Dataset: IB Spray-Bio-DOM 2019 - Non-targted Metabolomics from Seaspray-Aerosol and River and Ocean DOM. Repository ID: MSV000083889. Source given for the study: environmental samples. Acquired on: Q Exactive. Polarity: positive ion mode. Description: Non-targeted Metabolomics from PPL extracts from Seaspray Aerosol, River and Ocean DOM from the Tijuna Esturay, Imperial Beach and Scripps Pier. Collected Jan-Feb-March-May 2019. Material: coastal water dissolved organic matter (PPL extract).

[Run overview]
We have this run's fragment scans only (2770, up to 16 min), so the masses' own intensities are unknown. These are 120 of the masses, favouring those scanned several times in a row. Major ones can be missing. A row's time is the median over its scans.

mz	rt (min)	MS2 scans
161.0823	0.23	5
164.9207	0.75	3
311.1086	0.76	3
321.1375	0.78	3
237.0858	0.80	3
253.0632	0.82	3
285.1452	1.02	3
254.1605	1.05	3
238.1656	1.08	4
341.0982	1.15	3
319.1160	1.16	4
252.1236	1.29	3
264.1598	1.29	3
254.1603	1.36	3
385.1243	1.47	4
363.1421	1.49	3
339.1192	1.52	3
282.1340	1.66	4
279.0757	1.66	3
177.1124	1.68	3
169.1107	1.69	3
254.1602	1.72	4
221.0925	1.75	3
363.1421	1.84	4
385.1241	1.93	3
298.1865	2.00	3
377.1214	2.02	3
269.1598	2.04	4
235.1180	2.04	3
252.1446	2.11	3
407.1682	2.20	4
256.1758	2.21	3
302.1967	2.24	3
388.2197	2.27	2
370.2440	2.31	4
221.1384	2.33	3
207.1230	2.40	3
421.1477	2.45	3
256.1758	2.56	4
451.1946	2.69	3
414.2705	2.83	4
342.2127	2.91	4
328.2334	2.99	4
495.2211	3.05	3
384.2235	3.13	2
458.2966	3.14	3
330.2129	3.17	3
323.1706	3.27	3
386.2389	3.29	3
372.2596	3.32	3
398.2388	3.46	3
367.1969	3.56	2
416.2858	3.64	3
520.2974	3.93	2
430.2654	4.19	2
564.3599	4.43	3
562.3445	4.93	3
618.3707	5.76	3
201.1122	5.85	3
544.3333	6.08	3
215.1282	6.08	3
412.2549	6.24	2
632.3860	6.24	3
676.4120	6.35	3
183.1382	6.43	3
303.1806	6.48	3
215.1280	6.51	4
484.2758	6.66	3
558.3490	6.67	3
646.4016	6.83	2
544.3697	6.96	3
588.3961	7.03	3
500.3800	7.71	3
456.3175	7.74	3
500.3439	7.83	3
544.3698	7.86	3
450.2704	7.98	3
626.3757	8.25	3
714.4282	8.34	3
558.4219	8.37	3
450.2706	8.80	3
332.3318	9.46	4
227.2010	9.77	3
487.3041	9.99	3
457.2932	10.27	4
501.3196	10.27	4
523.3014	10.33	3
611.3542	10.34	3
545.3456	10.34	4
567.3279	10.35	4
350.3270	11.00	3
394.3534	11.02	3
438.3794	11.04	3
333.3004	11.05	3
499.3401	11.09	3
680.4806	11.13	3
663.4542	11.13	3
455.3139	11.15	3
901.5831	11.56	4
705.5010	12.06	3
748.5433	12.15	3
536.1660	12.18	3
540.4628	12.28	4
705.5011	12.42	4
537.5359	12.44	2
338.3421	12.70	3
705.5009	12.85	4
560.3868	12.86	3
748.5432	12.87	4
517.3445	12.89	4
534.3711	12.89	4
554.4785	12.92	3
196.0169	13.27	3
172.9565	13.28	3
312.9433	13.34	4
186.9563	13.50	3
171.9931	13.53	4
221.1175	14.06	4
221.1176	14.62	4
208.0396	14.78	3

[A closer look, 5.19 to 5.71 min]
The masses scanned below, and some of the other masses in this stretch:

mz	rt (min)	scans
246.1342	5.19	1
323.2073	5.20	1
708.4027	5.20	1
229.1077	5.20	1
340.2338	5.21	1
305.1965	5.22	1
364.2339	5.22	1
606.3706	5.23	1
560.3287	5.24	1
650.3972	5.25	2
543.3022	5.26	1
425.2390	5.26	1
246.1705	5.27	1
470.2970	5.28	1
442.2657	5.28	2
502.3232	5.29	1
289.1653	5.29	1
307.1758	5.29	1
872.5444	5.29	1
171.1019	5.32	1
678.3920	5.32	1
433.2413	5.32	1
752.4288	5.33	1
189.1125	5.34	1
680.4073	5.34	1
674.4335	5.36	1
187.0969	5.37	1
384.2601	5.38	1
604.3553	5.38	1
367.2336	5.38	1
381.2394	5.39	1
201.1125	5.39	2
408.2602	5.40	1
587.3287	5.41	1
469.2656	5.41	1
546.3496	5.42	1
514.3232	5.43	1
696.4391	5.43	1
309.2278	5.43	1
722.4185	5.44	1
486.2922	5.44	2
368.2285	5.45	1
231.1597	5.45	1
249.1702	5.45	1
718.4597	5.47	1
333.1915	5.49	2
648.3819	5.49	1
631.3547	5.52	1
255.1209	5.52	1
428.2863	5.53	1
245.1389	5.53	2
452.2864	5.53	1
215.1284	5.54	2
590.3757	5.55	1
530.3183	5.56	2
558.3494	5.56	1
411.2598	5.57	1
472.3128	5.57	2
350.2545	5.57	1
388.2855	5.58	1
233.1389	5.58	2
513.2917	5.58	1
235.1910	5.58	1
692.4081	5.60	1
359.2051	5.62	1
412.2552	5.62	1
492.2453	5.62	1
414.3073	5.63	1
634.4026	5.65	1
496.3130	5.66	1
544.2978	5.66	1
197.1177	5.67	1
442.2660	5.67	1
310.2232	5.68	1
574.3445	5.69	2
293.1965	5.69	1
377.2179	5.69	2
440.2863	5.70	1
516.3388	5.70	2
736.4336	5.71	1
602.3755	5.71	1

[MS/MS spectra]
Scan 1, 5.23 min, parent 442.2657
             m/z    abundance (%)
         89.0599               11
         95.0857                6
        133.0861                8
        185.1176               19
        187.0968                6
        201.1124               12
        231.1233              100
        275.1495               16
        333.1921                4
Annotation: Likely formula C19H36O10 ([M+NH4]+, ion C19H40NO10+). This scan alone may not settle the call.
Candidates for C19H36O10 [M+NH4]+, with the chance of each: 13% O=C(O)CCCCCC(=O)OCCOCCOCCOCCOCCOCCO (in silico); 87% not listed
Annotated peaks: 89.0599 C4H9O2+; 95.0857 C7H11+; 185.1176 C10H17O3+; 187.0968 C9H15O4+; 201.1124 C10H17O4+; 231.1233 C11H19O5+; 333.1921 C16H29O7+

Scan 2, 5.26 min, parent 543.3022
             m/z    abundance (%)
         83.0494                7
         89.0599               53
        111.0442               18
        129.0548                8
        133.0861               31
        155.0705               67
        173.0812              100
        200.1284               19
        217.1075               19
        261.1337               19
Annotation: Tentatively O=C(O)CCCCC(=O)OCCOCCOCCOCCOCCOCCOCCOCCOCCO (C24H46O13, [M+H]+). Class: Hydroxy acids and derivatives.
Candidates for C24H46O13 [M+H]+, with the chance of each: 51% O=C(O)CCCCC(=O)OCCOCCOCCOCCOCCOCCOCCOCCOCCO; 49% not listed
Annotated peaks: 83.0494 C5H7O+; 89.0599 C4H9O2+; 111.0442 C6H7O2+; 129.0548 C6H9O3+; 155.0705 C8H11O3+; 173.0812 C8H13O4+; 217.1075 C10H17O5+; 261.1337 C12H21O6+

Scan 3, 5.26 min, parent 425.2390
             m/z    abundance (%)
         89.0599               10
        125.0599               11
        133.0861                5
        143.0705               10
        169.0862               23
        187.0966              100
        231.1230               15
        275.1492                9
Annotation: Elutes with scan 1, and together they fit one molecule, C19H36O10, as [M+NH4]+ there and [M+H]+ here. The ion is then C19H37O10+.
Annotated peaks: 89.0599 C4H9O2+; 125.0599 C7H9O2+; 143.0705 C7H11O3+; 169.0862 C9H13O3+; 187.0966 C9H15O4+; 231.1230 C11H19O5+ (C8H18O5 lost); 275.1492 C13H23O6+ (C6H14O4 lost)

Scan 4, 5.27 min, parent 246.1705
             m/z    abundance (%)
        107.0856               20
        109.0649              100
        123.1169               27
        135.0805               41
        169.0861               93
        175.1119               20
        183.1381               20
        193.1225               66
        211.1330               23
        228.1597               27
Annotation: Composition C12H24NO4+; not identified further.
Annotated peaks: 107.0856 C8H11+; 109.0649 C7H9O+; 123.1169 C9H15+ (C3H9NO4 lost); 135.0805 C9H11O+; 169.0861 C9H13O3+; 175.1119 C12H15O+; 183.1381 C11H19O2+ (CH5NO2 lost); 193.1225 C12H17O2+ (2 H2O + NH3 lost); 211.1330 C12H19O3+ (H2O + NH3 lost); 228.1597 C12H22NO3+ (H2O lost)

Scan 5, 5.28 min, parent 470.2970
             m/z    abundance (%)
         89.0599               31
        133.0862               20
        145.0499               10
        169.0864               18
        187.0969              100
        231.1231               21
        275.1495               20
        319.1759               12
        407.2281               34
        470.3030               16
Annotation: Tentative composition C21H44NO10+. This ion alone may not settle the call.
Annotated peaks: 89.0599 C4H9O2+; 145.0499 C6H9O4+; 169.0864 C9H13O3+; 187.0969 C9H15O4+; 231.1231 C11H19O5+; 407.2281 C19H35O9+

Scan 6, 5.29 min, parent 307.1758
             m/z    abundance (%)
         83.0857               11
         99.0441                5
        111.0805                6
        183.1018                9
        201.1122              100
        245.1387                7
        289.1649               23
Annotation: Likely formula C14H26O7 ([M+H]+, ion C14H27O7+).
Candidates for C14H26O7 [M+H]+, with the chance of each: 20% O=C(O)CCCCCCC(=O)OCCOCCOCCO (in silico); 80% not listed
Annotated peaks: 83.0857 C6H11+; 99.0441 C5H7O2+; 111.0805 C7H11O+ (C7H16O6 lost); 201.1122 C10H17O4+ (C4H10O3 lost); 245.1387 C12H21O5+ (C2H6O2 lost); 289.1649 C14H25O6+ (H2O lost)

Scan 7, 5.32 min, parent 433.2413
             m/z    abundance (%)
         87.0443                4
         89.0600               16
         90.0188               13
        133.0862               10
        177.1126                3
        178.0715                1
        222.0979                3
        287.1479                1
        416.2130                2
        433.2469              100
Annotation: Fragments with one fitting formula: 89.0600 C4H9O2+, 87.0443 C4H7O2+. No confident formula. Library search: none.

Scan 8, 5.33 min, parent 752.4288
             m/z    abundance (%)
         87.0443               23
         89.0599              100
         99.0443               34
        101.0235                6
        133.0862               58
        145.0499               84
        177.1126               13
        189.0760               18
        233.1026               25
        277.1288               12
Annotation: Fragments with one fitting formula: 145.0499 C6H9O4+, 101.0235 C4H5O3+, 99.0443 C5H7O2+, 89.0599 C4H9O2+, 87.0443 C4H7O2+. No confident formula. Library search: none.

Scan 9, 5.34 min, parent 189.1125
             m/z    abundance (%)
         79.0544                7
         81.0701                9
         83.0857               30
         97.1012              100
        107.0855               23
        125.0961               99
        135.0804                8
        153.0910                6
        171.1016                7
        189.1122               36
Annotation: [M+H]+, C9H16O4, O=C(O)CCCCCCCC(=O)O, Azelaic acid [level 2] Isomers are not excluded. Belongs to Fatty Acyls.
Annotated peaks: 79.0544 C6H7+; 81.0701 C6H9+ (C3H8O4 lost); 83.0857 C6H11+ (C3H6O4 lost); 97.1012 C7H13+ (C2H4O4 lost); 107.0855 C8H11+; 125.0961 C8H13O+ (CH2O2 + H2O lost); 135.0804 C9H11O+ (3 H2O lost); 153.0910 C9H13O2+ (2 H2O lost); 171.1016 C9H15O3+ (H2O lost); 189.1122 C9H17O4+ (precursor)

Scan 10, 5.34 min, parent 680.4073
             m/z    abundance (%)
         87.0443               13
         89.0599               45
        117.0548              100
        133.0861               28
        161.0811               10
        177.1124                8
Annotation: Tentatively COC(=O)COCCOCCOCCOCCOCCOCCOCCOCCOCCOCCOCCOCCOCCO (C29H58O16, [M+NH4]+). Class: Carboxylic acids and derivatives.
Candidates for C29H58O16 [M+NH4]+, with the chance of each: 69% COC(=O)COCCOCCOCCOCCOCCOCCOCCOCCOCCOCCOCCOCCOCCO; 3% O=C(O)CCOCCOCCOCCOCCOCCOCCOCCOCCOCCOCCOCCOCCOCCO; 28% not listed
Annotated peaks: 87.0443 C4H7O2+; 89.0599 C4H9O2+; 117.0548 C5H9O3+; 161.0811 C7H13O4+

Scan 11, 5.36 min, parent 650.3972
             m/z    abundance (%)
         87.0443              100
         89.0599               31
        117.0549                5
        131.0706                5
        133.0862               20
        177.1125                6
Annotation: Likely CC(=O)OCCOCCOCCOCCOCCOCCOCCOCCOCCOCCOCCOCCOCCO (C28H56O15, [M+NH4]+). Class: Carboxylic acids and derivatives.
Candidates for C28H56O15 [M+NH4]+, with the chance of each: 75% CC(=O)OCCOCCOCCOCCOCCOCCOCCOCCOCCOCCOCCOCCOCCO; 25% not listed
Annotated peaks: 87.0443 C4H7O2+; 89.0599 C4H9O2+; 117.0549 C5H9O3+; 131.0706 C6H11O3+

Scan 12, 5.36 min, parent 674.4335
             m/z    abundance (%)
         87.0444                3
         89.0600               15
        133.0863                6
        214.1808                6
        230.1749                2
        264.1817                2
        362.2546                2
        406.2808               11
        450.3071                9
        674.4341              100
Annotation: Formula candidates: C31H64NO14+ 0.76. Under C31H64NO14+: peaks explained: 450.3071 C22H44NO8+, 406.2808 C20H40NO7+, 362.2546 C18H36NO6+, 264.1817 C12H26NO5+, 230.1749 C12H24NO3+, 214.1808 C12H24NO2+, 89.0600 C4H9O2+, 87.0444 C4H7O2+. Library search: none.

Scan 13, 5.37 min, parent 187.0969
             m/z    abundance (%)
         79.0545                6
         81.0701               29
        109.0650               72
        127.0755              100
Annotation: Composition C9H15O4+; not identified further.
Annotated peaks: 79.0545 C6H7+ (C3H8O4 lost); 81.0701 C6H9+ (C3H6O4 lost); 109.0650 C7H9O+ (C2H6O3 lost); 127.0755 C7H11O2+ (C2H4O2 lost)

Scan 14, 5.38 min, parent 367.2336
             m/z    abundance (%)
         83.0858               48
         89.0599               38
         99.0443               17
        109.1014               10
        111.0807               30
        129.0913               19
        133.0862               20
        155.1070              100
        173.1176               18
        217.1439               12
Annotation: Composition C17H35O8+; not identified further. This ion alone may not settle the call.
Annotated peaks: 83.0858 C6H11+; 89.0599 C4H9O2+; 99.0443 C5H7O2+; 109.1014 C8H13+; 111.0807 C7H11O+; 129.0913 C7H13O2+; 155.1070 C9H15O2+; 173.1176 C9H17O3+ (C8H18O5 lost); 217.1439 C11H21O4+ (C6H14O4 lost)

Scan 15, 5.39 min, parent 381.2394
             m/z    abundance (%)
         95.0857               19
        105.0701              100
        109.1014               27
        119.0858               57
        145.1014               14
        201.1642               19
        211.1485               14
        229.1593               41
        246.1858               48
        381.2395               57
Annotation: Precursor ion composition C20H33N2O5+; no structure assigned.
Annotated peaks: 95.0857 C7H11+; 105.0701 C8H9+; 109.1014 C8H13+; 119.0858 C9H11+; 145.1014 C11H13+; 201.1642 C15H21+ (C5H12N2O5 lost); 229.1593 C16H21O+ (C4H12N2O4 lost); 246.1858 C16H24NO+ (C4H9NO4 lost); 381.2395 C20H33N2O5+ (precursor)

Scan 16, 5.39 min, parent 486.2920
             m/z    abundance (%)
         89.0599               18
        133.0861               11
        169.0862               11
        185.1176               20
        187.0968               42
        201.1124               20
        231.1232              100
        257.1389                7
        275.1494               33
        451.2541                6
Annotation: Likely formula C21H40O11 ([M+NH4]+, ion C21H44NO11+). This scan alone may not settle the call.
Candidates for C21H40O11 [M+NH4]+, with the chance of each: 13% O=C(O)CCCCCC(=O)OCCOCCOCCOCCOCCOCCOCCO (in silico); 87% not listed
Annotated peaks: 89.0599 C4H9O2+; 169.0862 C9H13O3+; 185.1176 C10H17O3+; 187.0968 C9H15O4+; 201.1124 C10H17O4+; 231.1232 C11H19O5+; 257.1389 C13H21O5+; 451.2541 C21H39O10+ (H2O + NH3 lost)

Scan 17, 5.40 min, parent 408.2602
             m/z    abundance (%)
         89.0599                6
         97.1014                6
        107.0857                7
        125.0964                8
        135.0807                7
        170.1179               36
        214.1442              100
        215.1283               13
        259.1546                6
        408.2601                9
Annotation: Level 4: C19H38NO8+.
Annotated peaks: 89.0599 C4H9O2+; 97.1014 C7H13+; 107.0857 C8H11+; 125.0964 C8H13O+; 135.0807 C9H11O+; 170.1179 C9H16NO2+; 214.1442 C11H20NO3+ (C8H18O5 lost); 215.1283 C11H19O4+ (C8H19NO4 lost); 259.1546 C13H23O5+ (C6H15NO3 lost); 408.2601 C19H38NO8+ (precursor)

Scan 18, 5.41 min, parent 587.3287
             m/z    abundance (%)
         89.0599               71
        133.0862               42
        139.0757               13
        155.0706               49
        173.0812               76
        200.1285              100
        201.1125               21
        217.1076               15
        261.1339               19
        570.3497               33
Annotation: Likely formula C26H50O14 ([M+H]+, ion C26H51O14+).
Candidates for C26H50O14 [M+H]+, with the chance of each: 5% O=C(CCCCC(=O)OCCOCCOCCOCCOCCO)OCCOCCOCCOCCOCCO (in silico); 4% O=C(CCCCC(=O)OCCOCCOCCOCCOCCOCCO)OCCOCCOCCOCCO (in silico); 4% O=C(O)CCCCC(=O)OCCOCCOCCOCCOCCOCCOCCOCCOCCOCCO; 87% not listed
Annotated peaks: 89.0599 C4H9O2+; 139.0757 C8H11O2+; 155.0706 C8H11O3+; 173.0812 C8H13O4+; 201.1125 C10H17O4+; 217.1076 C10H17O5+; 261.1339 C12H21O6+

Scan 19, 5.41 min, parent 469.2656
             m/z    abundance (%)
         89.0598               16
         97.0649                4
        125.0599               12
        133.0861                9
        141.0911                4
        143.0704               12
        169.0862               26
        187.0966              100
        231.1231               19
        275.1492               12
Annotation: Elutes with scan 16, and the two masses fit one molecule, C21H40O11, as [M+NH4]+ there and [M+H]+ here. That would make the ion C21H41O11+.
Annotated peaks: 89.0598 C4H9O2+; 97.0649 C6H9O+; 125.0599 C7H9O2+; 141.0911 C8H13O2+; 143.0704 C7H11O3+; 169.0862 C9H13O3+; 187.0966 C9H15O4+; 231.1231 C11H19O5+; 275.1492 C13H23O6+ (C8H18O5 lost)

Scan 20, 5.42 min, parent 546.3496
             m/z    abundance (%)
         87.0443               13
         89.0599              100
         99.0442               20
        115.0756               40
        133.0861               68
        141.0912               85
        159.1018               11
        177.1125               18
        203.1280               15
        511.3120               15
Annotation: Likely formula C24H48O12 ([M+NH4]+, ion C24H52NO12+).
Annotated peaks: 87.0443 C4H7O2+; 89.0599 C4H9O2+; 99.0442 C5H7O2+; 115.0756 C6H11O2+; 141.0912 C8H13O2+; 159.1018 C8H15O3+; 203.1280 C10H19O4+; 511.3120 C24H47O11+ (H2O + NH3 lost)

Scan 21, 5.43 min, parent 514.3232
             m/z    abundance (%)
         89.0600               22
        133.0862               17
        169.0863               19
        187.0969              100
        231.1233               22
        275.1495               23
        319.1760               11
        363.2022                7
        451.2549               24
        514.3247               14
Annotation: Likely formula C23H44O11 ([M+NH4]+, ion C23H48NO11+).
Annotated peaks: 89.0600 C4H9O2+; 169.0863 C9H13O3+; 187.0969 C9H15O4+; 231.1233 C11H19O5+; 275.1495 C13H23O6+; 451.2549 C21H39O10+; 514.3247 C23H48NO11+ (precursor)

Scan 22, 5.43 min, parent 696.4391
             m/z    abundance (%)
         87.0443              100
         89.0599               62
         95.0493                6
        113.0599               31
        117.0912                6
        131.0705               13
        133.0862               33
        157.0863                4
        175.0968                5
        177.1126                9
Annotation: Tentatively HO-PEG15-OH, OCCOCCOCCOCCOCCOCCOCCOCCOCCOCCOCCOCCOCCOCCOCCO (C30H62O16, [M+NH4]+).
Candidates for C30H62O16 [M+NH4]+, with the chance of each: 54% HO-PEG15-OH, OCCOCCOCCOCCOCCOCCOCCOCCOCCOCCOCCOCCOCCOCCOCCO; 3% COC(COCCOCCOCCOCCOCCOCCOCCOCCOCCOCCOCCOCCOCCO)OC (in silico); 43% not listed
Annotated peaks: 87.0443 C4H7O2+; 89.0599 C4H9O2+; 95.0493 C6H7O+; 113.0599 C6H9O2+; 117.0912 C6H13O2+; 131.0705 C6H11O3+; 157.0863 C8H13O3+; 175.0968 C8H15O4+

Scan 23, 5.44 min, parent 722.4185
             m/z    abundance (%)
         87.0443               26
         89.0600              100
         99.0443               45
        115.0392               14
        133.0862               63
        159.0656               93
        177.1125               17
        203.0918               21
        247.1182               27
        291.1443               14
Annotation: Formula candidates: C31H64NO17+ 0.66. If right, neutral C31H60O17, [M+NH4]+. Under C31H64NO17+: assigned product ions: 291.1443 C13H23O7+, 247.1182 C11H19O6+, 203.0918 C9H15O5+, 159.0656 C7H11O4+, 115.0392 C5H7O3+, 99.0443 C5H7O2+, 89.0600 C4H9O2+, 87.0443 C4H7O2+. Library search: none.

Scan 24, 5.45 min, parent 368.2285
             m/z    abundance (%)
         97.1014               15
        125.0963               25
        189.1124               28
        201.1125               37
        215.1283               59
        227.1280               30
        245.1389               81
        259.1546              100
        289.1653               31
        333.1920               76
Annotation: Tentative composition C16H34NO8+.
Candidates for C16H30O8 [M+NH4]+, with the chance of each: 12% O=C(O)CCCCCCCCC(=O)OCC(O)COCC(O)CO; 88% not listed
Annotated peaks: 97.1014 C7H13+; 125.0963 C8H13O+; 189.1124 C9H17O4+ (C7H17NO4 lost); 201.1125 C10H17O4+; 259.1546 C13H23O5+; 289.1653 C14H25O6+; 333.1920 C16H29O7+ (H2O + NH3 lost)

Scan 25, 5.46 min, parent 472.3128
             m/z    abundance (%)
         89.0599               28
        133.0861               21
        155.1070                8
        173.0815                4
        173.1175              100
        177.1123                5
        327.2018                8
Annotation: Tentative composition C21H46NO10+.
Annotated peaks: 89.0599 C4H9O2+; 155.1070 C9H15O2+; 173.0815 C8H13O4+; 173.1175 C9H17O3+; 327.2018 C14H31O8+ (C7H15NO2 lost)

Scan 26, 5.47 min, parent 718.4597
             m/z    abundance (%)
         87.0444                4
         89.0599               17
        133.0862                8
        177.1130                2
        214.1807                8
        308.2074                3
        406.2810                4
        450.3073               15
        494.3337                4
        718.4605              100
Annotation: Tentative composition C33H68NO15+. This spectrum alone may not be enough to confirm it.
Annotated peaks: 87.0444 C4H7O2+; 89.0599 C4H9O2+; 214.1807 C12H24NO2+; 308.2074 C14H30NO6+; 406.2810 C20H40NO7+; 450.3073 C22H44NO8+; 494.3337 C24H48NO9+; 718.4605 C33H68NO15+ (precursor)

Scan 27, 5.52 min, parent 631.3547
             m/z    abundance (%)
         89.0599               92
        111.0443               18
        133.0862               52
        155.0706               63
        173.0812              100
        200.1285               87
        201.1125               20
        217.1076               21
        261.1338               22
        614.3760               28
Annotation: Tentative composition C28H55O15+.
Candidates for C28H54O15 [M+H]+, with the chance of each: 18% O=C(O)CCCCC(=O)OCCOCCOCCOCCOCCOCCOCCOCCOCCOCCOCCO; 82% not listed
Annotated peaks: 89.0599 C4H9O2+; 111.0443 C6H7O2+; 155.0706 C8H11O3+; 173.0812 C8H13O4+; 201.1125 C10H17O4+; 217.1076 C10H17O5+; 261.1338 C12H21O6+

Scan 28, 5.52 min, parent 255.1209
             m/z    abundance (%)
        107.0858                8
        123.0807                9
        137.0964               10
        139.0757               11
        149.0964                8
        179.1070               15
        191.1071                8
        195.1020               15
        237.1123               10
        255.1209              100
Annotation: Likely formula C11H20O5 ([M+Na]+, ion C11H20NaO5+). This ion alone may not settle the call.
Annotated peaks: 107.0858 C8H11+; 123.0807 C8H11O+; 137.0964 C9H13O+; 139.0757 C8H11O2+; 149.0964 C10H13O+; 179.1070 C11H15O2+; 195.1020 C11H15O3+; 255.1209 C11H20NaO5+ (precursor)

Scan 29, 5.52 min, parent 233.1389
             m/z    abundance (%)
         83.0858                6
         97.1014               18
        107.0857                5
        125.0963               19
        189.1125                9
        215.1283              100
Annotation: Comes out with scan 28, and together they fit one molecule, C11H20O5, as [M+Na]+ there and [M+H]+ here. That would make the ion C11H21O5+.
Candidates for C11H20O5 [M+H]+, with the chance of each: 19% 9-(2-hydroxyethoxy)-9-oxononanoic acid, O=C(O)CCCCCCCC(=O)OCCO (in silico); 81% not listed
Annotated peaks: 83.0858 C6H11+ (C5H10O5 lost); 97.1014 C7H13+ (C4H8O5 lost); 107.0857 C8H11+; 125.0963 C8H13O+ (C3H8O4 lost); 189.1125 C9H17O4+ (C2H4O lost); 215.1283 C11H19O4+ (H2O lost)

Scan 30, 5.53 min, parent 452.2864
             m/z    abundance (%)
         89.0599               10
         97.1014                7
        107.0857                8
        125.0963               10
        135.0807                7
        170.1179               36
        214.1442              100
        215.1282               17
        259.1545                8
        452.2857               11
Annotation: Level 4: C21H42NO9+.
Annotated peaks: 89.0599 C4H9O2+; 97.1014 C7H13+; 107.0857 C8H11+; 125.0963 C8H13O+; 135.0807 C9H11O+; 170.1179 C9H16NO2+; 214.1442 C11H20NO3+; 215.1282 C11H19O4+; 259.1545 C13H23O5+ (C8H19NO4 lost); 452.2857 C21H42NO9+ (precursor)

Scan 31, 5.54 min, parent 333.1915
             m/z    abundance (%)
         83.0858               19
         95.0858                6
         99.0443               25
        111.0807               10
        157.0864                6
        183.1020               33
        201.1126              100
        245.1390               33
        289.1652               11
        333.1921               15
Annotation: Likely formula C16H28O7 ([M+H]+, ion C16H29O7+).
Candidates for C16H28O7 [M+H]+, with the chance of each: 19% O=C1CCCCCCC(=O)OCCOCCOCCOCCO1 (in silico); 81% not listed
Annotated peaks: 83.0858 C6H11+; 95.0858 C7H11+; 99.0443 C5H7O2+; 111.0807 C7H11O+; 157.0864 C8H13O3+ (C8H16O4 lost); 183.1020 C10H15O3+ (C6H14O4 lost); 201.1126 C10H17O4+ (C6H12O3 lost); 245.1390 C12H21O5+ (C4H8O2 lost); 289.1652 C14H25O6+ (C2H4O lost); 333.1921 C16H29O7+ (precursor)

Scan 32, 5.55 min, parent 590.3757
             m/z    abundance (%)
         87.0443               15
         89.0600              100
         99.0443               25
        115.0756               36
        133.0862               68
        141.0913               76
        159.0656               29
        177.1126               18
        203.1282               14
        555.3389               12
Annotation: Likely formula C26H52O13 ([M+NH4]+, ion C26H56NO13+).
Annotated peaks: 87.0443 C4H7O2+; 89.0600 C4H9O2+; 99.0443 C5H7O2+; 115.0756 C6H11O2+; 141.0913 C8H13O2+; 159.0656 C7H11O4+; 203.1282 C10H19O4+; 555.3389 C26H51O12+ (H2O + NH3 lost)

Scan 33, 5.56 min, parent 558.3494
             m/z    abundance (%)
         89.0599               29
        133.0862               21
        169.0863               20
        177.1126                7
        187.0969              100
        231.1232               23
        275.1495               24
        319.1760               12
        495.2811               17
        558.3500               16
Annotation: Likely formula C25H48O12 ([M+NH4]+, ion C25H52NO12+).
Annotated peaks: 89.0599 C4H9O2+; 169.0863 C9H13O3+; 187.0969 C9H15O4+; 231.1232 C11H19O5+; 275.1495 C13H23O6+; 495.2811 C23H43O11+; 558.3500 C25H52NO12+ (precursor)

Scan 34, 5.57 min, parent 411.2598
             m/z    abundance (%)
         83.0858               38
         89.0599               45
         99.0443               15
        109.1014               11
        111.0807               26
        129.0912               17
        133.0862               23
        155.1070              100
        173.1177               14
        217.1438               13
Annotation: Tentative composition C19H39O9+. This ion alone may not settle the call.
Annotated peaks: 83.0858 C6H11+; 89.0599 C4H9O2+; 99.0443 C5H7O2+; 109.1014 C8H13+; 111.0807 C7H11O+; 129.0912 C7H13O2+; 155.1070 C9H15O2+; 173.1177 C9H17O3+; 217.1438 C11H21O4+ (C8H18O5 lost)

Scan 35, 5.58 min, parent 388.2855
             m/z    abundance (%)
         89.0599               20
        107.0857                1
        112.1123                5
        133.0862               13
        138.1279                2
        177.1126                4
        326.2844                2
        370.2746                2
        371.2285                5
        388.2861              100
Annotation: Tentative composition C24H38NO3+. This spectrum alone may not be enough to confirm it.
Annotated peaks: 107.0857 C8H11+; 112.1123 C7H14N+; 138.1279 C9H16N+; 326.2844 C23H36N+ (CH2O3 lost); 370.2746 C24H36NO2+ (H2O lost); 388.2861 C24H38NO3+ (precursor)

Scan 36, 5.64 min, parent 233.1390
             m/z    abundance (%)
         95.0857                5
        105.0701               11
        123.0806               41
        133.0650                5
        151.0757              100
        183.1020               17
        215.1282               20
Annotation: Appears at about the same time as scan 28, and together they fit one molecule, C11H20O5, as [M+Na]+ there and [M+H]+ here. So this ion is probably C11H21O5+.
Annotated peaks: 95.0857 C7H11+ (C4H10O5 lost); 105.0701 C8H9+; 123.0806 C8H11O+; 133.0650 C9H9O+; 151.0757 C9H11O2+; 183.1020 C10H15O3+; 215.1282 C11H19O4+ (H2O lost)

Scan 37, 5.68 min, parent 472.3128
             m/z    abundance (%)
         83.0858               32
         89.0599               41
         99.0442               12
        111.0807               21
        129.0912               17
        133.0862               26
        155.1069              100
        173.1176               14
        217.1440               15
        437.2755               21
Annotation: Likely formula C21H42O10 ([M+NH4]+, ion C21H46NO10+).
Annotated peaks: 83.0858 C6H11+; 89.0599 C4H9O2+; 99.0442 C5H7O2+; 111.0807 C7H11O+; 129.0912 C7H13O2+; 155.1069 C9H15O2+; 173.1176 C9H17O3+; 217.1440 C11H21O4+; 437.2755 C21H41O9+ (H2O + NH3 lost)

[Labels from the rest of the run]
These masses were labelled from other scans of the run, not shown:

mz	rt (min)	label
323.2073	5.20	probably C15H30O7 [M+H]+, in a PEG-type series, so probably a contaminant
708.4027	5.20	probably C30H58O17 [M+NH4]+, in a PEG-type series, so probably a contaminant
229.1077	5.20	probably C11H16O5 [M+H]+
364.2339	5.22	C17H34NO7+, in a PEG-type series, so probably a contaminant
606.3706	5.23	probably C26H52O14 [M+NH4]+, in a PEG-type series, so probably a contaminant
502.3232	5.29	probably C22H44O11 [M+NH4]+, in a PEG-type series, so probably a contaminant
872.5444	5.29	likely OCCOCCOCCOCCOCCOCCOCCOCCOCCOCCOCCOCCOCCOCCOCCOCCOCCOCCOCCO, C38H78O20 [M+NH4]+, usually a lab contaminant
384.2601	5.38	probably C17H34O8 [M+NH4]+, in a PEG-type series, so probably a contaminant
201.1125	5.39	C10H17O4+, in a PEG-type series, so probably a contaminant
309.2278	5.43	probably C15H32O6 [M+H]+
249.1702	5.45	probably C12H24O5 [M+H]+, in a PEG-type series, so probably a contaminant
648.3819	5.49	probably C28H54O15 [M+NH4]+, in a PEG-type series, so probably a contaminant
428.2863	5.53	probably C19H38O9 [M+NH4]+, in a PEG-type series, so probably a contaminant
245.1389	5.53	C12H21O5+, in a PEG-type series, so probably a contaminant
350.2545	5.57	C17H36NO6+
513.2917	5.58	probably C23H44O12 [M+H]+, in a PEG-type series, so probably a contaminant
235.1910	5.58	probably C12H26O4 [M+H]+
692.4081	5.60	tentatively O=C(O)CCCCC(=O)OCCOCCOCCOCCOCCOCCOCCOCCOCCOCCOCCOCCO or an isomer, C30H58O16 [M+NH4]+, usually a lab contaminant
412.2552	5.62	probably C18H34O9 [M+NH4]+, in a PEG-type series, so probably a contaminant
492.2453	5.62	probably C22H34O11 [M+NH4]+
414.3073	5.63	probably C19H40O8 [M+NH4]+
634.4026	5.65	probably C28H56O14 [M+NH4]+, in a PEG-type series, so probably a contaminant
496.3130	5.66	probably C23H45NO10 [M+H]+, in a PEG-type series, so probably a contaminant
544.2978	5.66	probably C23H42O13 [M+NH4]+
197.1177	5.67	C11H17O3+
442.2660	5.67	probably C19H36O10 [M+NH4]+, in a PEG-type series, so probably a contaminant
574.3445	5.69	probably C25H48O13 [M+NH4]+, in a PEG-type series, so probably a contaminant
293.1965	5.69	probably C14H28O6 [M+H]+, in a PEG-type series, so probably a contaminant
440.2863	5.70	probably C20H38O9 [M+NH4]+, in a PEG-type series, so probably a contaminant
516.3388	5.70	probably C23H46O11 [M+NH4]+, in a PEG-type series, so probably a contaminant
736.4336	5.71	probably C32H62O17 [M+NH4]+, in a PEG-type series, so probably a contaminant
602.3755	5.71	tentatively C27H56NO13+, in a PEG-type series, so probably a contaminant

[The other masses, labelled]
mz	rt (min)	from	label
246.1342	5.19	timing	probably [M+NH4]+ of the molecule that gives 229.1077 (C11H16O5)
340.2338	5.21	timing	probably [M+NH4]+ of the molecule that gives 323.2073 (C15H30O7), in a PEG-type series, so probably a contaminant
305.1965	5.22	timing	probably [M+H-H2O]+ of the molecule that gives 323.2073 (C15H30O7), in a PEG-type series, so probably a contaminant
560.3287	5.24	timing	probably [M+NH4]+ of the molecule that gives 543.3022 (tentatively O=C(O)CCCCC(=O)OCCOCCOCCOCCOCCOCCOCCOCCOCCO), usually a lab contaminant
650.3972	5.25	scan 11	likely CC(=O)OCCOCCOCCOCCOCCOCCOCCOCCOCCOCCOCCOCCOCCO, C28H56O15 [M+NH4]+, usually a lab contaminant
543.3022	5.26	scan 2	tentatively O=C(O)CCCCC(=O)OCCOCCOCCOCCOCCOCCOCCOCCOCCO, C24H46O13 [M+H]+, usually a lab contaminant
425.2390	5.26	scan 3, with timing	probably [M+H]+ of the molecule that gives 442.2657 (C19H36O10), in a PEG-type series, so probably a contaminant
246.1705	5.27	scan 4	C12H24NO4+
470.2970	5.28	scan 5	tentatively C21H44NO10+, in a PEG-type series, so probably a contaminant
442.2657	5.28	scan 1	probably C19H36O10 [M+NH4]+, in a PEG-type series, so probably a contaminant
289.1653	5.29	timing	probably [M+H-H2O]+ of the molecule that gives 307.1758 (C14H26O7)
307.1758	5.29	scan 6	probably C14H26O7 [M+H]+
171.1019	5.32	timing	probably [M+H-H2O]+ of the molecule that gives 189.1125 (putatively Azelaic acid), though it lies in a PEG-type series
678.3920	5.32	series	likely a PEG-type polymer or detergent, in a series 44.026 Da apart in neutral mass
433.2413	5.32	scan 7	unknown
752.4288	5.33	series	likely a PEG-type polymer or detergent, in a series 44.026 Da apart in neutral mass
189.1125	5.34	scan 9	putatively Azelaic acid, C9H16O4 [M+H]+, though it lies in a PEG-type series
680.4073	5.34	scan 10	tentatively COC(=O)COCCOCCOCCOCCOCCOCCOCCOCCOCCOCCOCCOCCOCCO, C29H58O16 [M+NH4]+, usually a lab contaminant
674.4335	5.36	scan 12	unknown
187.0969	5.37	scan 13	C9H15O4+
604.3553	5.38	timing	probably [M+NH4]+ of the molecule that gives 587.3287 (C26H50O14), in a PEG-type series, so probably a contaminant
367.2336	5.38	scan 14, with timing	probably [M+H]+ of the molecule that gives 384.2601 (C17H34O8), in a PEG-type series, so probably a contaminant
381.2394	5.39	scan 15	C20H33N2O5+
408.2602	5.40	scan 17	C19H38NO8+, in a PEG-type series, so probably a contaminant
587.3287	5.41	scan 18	probably C26H50O14 [M+H]+, in a PEG-type series, so probably a contaminant
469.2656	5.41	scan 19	probably C21H40O11 [M+H]+, in a PEG-type series, so probably a contaminant
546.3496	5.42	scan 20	probably C24H48O12 [M+NH4]+, in a PEG-type series, so probably a contaminant
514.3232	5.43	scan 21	probably C23H44O11 [M+NH4]+, in a PEG-type series, so probably a contaminant
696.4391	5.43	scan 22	tentatively HO-PEG15-OH, C30H62O16 [M+NH4]+, usually a lab contaminant
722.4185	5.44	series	likely a PEG-type polymer or detergent, in a series 44.026 Da apart in neutral mass
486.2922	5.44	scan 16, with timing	probably [M+NH4]+ of the molecule that gives 469.2656 (C21H40O11), in a PEG-type series, so probably a contaminant
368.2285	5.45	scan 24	tentatively C16H34NO8+, in a PEG-type series, so probably a contaminant
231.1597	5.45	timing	probably [M+H-H2O]+ of the molecule that gives 249.1702 (C12H24O5), in a PEG-type series, so probably a contaminant
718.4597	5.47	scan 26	tentatively C33H68NO15+
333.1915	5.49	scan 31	probably C16H28O7 [M+H]+, in a PEG-type series, so probably a contaminant
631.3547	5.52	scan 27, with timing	probably [M+H]+ of the molecule that gives 648.3819 (C28H54O15), in a PEG-type series, so probably a contaminant
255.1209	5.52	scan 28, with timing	probably [M+Na]+ of the molecule that gives 233.1389 (C11H20O5), in a PEG-type series, so probably a contaminant
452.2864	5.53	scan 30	C21H42NO9+, in a PEG-type series, so probably a contaminant
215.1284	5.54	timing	probably [M+H-H2O]+ of the molecule that gives 233.1389 (C11H20O5), in a PEG-type series, so probably a contaminant
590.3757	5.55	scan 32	probably C26H52O13 [M+NH4]+, in a PEG-type series, so probably a contaminant
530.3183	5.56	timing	probably [M+NH4]+ of the molecule that gives 513.2917 (C23H44O12), in a PEG-type series, so probably a contaminant
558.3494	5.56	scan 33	probably C25H48O12 [M+NH4]+, in a PEG-type series, so probably a contaminant
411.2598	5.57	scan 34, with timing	probably [M+H]+ of the molecule that gives 428.2863 (C19H38O9), in a PEG-type series, so probably a contaminant
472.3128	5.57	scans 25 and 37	probably C21H42O10 [M+NH4]+, in a PEG-type series, so probably a contaminant
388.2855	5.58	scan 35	tentatively C24H38NO3+
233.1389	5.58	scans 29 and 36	probably C11H20O5 [M+H]+, in a PEG-type series, so probably a contaminant
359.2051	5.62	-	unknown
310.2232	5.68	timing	probably [M+NH4]+ of the molecule that gives 293.1965 (C14H28O6), in a PEG-type series, so probably a contaminant
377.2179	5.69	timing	probably [M+H-H2O]+ of the molecule that gives 412.2552 (C18H34O9), in a PEG-type series, so probably a contaminant

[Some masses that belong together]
- At 5.20 min, 3 masses probably come from one molecule, C15H30O7, in a PEG-type series, so probably a contaminant: 323.2073 [M+H]+, 340.2338 [M+NH4]+ and 305.1965 [M+H-H2O]+.
- At 5.20 min, 2 masses probably come from one molecule, C11H16O5: 229.1077 [M+H]+ and 246.1342 [M+NH4]+.
- At 5.26 min, 2 masses probably come from one molecule, tentatively O=C(O)CCCCC(=O)OCCOCCOCCOCCOCCOCCOCCOCCOCCO (C24H46O13), usually a lab contaminant: 543.3022 [M+H]+ and 560.3287 [M+NH4]+.
- At 5.28 min, 2 masses probably come from one molecule, C19H36O10, in a PEG-type series, so probably a contaminant: 442.2657 [M+NH4]+ and 425.2390 [M+H]+.
- At 5.29 min, 2 masses probably come from one molecule, C14H26O7: 307.1758 [M+H]+ and 289.1653 [M+H-H2O]+.
- At 5.34 min, 2 masses probably come from one molecule, putatively Azelaic acid (C9H16O4), though it lies in a PEG-type series: 189.1125 [M+H]+ and 171.1019 [M+H-H2O]+.
- At 5.38 min, 2 masses probably come from one molecule, C17H34O8, in a PEG-type series, so probably a contaminant: 384.2601 [M+NH4]+ and 367.2336 [M+H]+.
- At 5.41 min, 2 masses probably come from one molecule, C26H50O14, in a PEG-type series, so probably a contaminant: 587.3287 [M+H]+ and 604.3553 [M+NH4]+.
- At 5.41 min, 2 masses probably come from one molecule, C21H40O11, in a PEG-type series, so probably a contaminant: 469.2656 [M+H]+ and 486.2922 [M+NH4]+.
- At 5.45 min, 2 masses probably come from one molecule, C12H24O5, in a PEG-type series, so probably a contaminant: 249.1702 [M+H]+ and 231.1597 [M+H-H2O]+.
- At 5.49 min, 2 masses probably come from one molecule, C28H54O15, in a PEG-type series, so probably a contaminant: 648.3819 [M+NH4]+ and 631.3547 [M+H]+.
- At 5.53 min, 2 masses probably come from one molecule, C19H38O9, in a PEG-type series, so probably a contaminant: 428.2863 [M+NH4]+ and 411.2598 [M+H]+.
- At 5.58 min, 3 masses probably come from one molecule, C11H20O5, in a PEG-type series, so probably a contaminant: 233.1389 [M+H]+, 255.1209 [M+Na]+ and 215.1284 [M+H-H2O]+.
- At 5.58 min, 2 masses probably come from one molecule, C23H44O12, in a PEG-type series, so probably a contaminant: 513.2917 [M+H]+ and 530.3183 [M+NH4]+.
- At 5.62 min, 2 masses probably come from one molecule, C18H34O9, in a PEG-type series, so probably a contaminant: 412.2552 [M+NH4]+ and 377.2179 [M+H-H2O]+.
- At 5.69 min, 2 masses probably come from one molecule, C14H28O6, in a PEG-type series, so probably a contaminant: 293.1965 [M+H]+ and 310.2232 [M+NH4]+.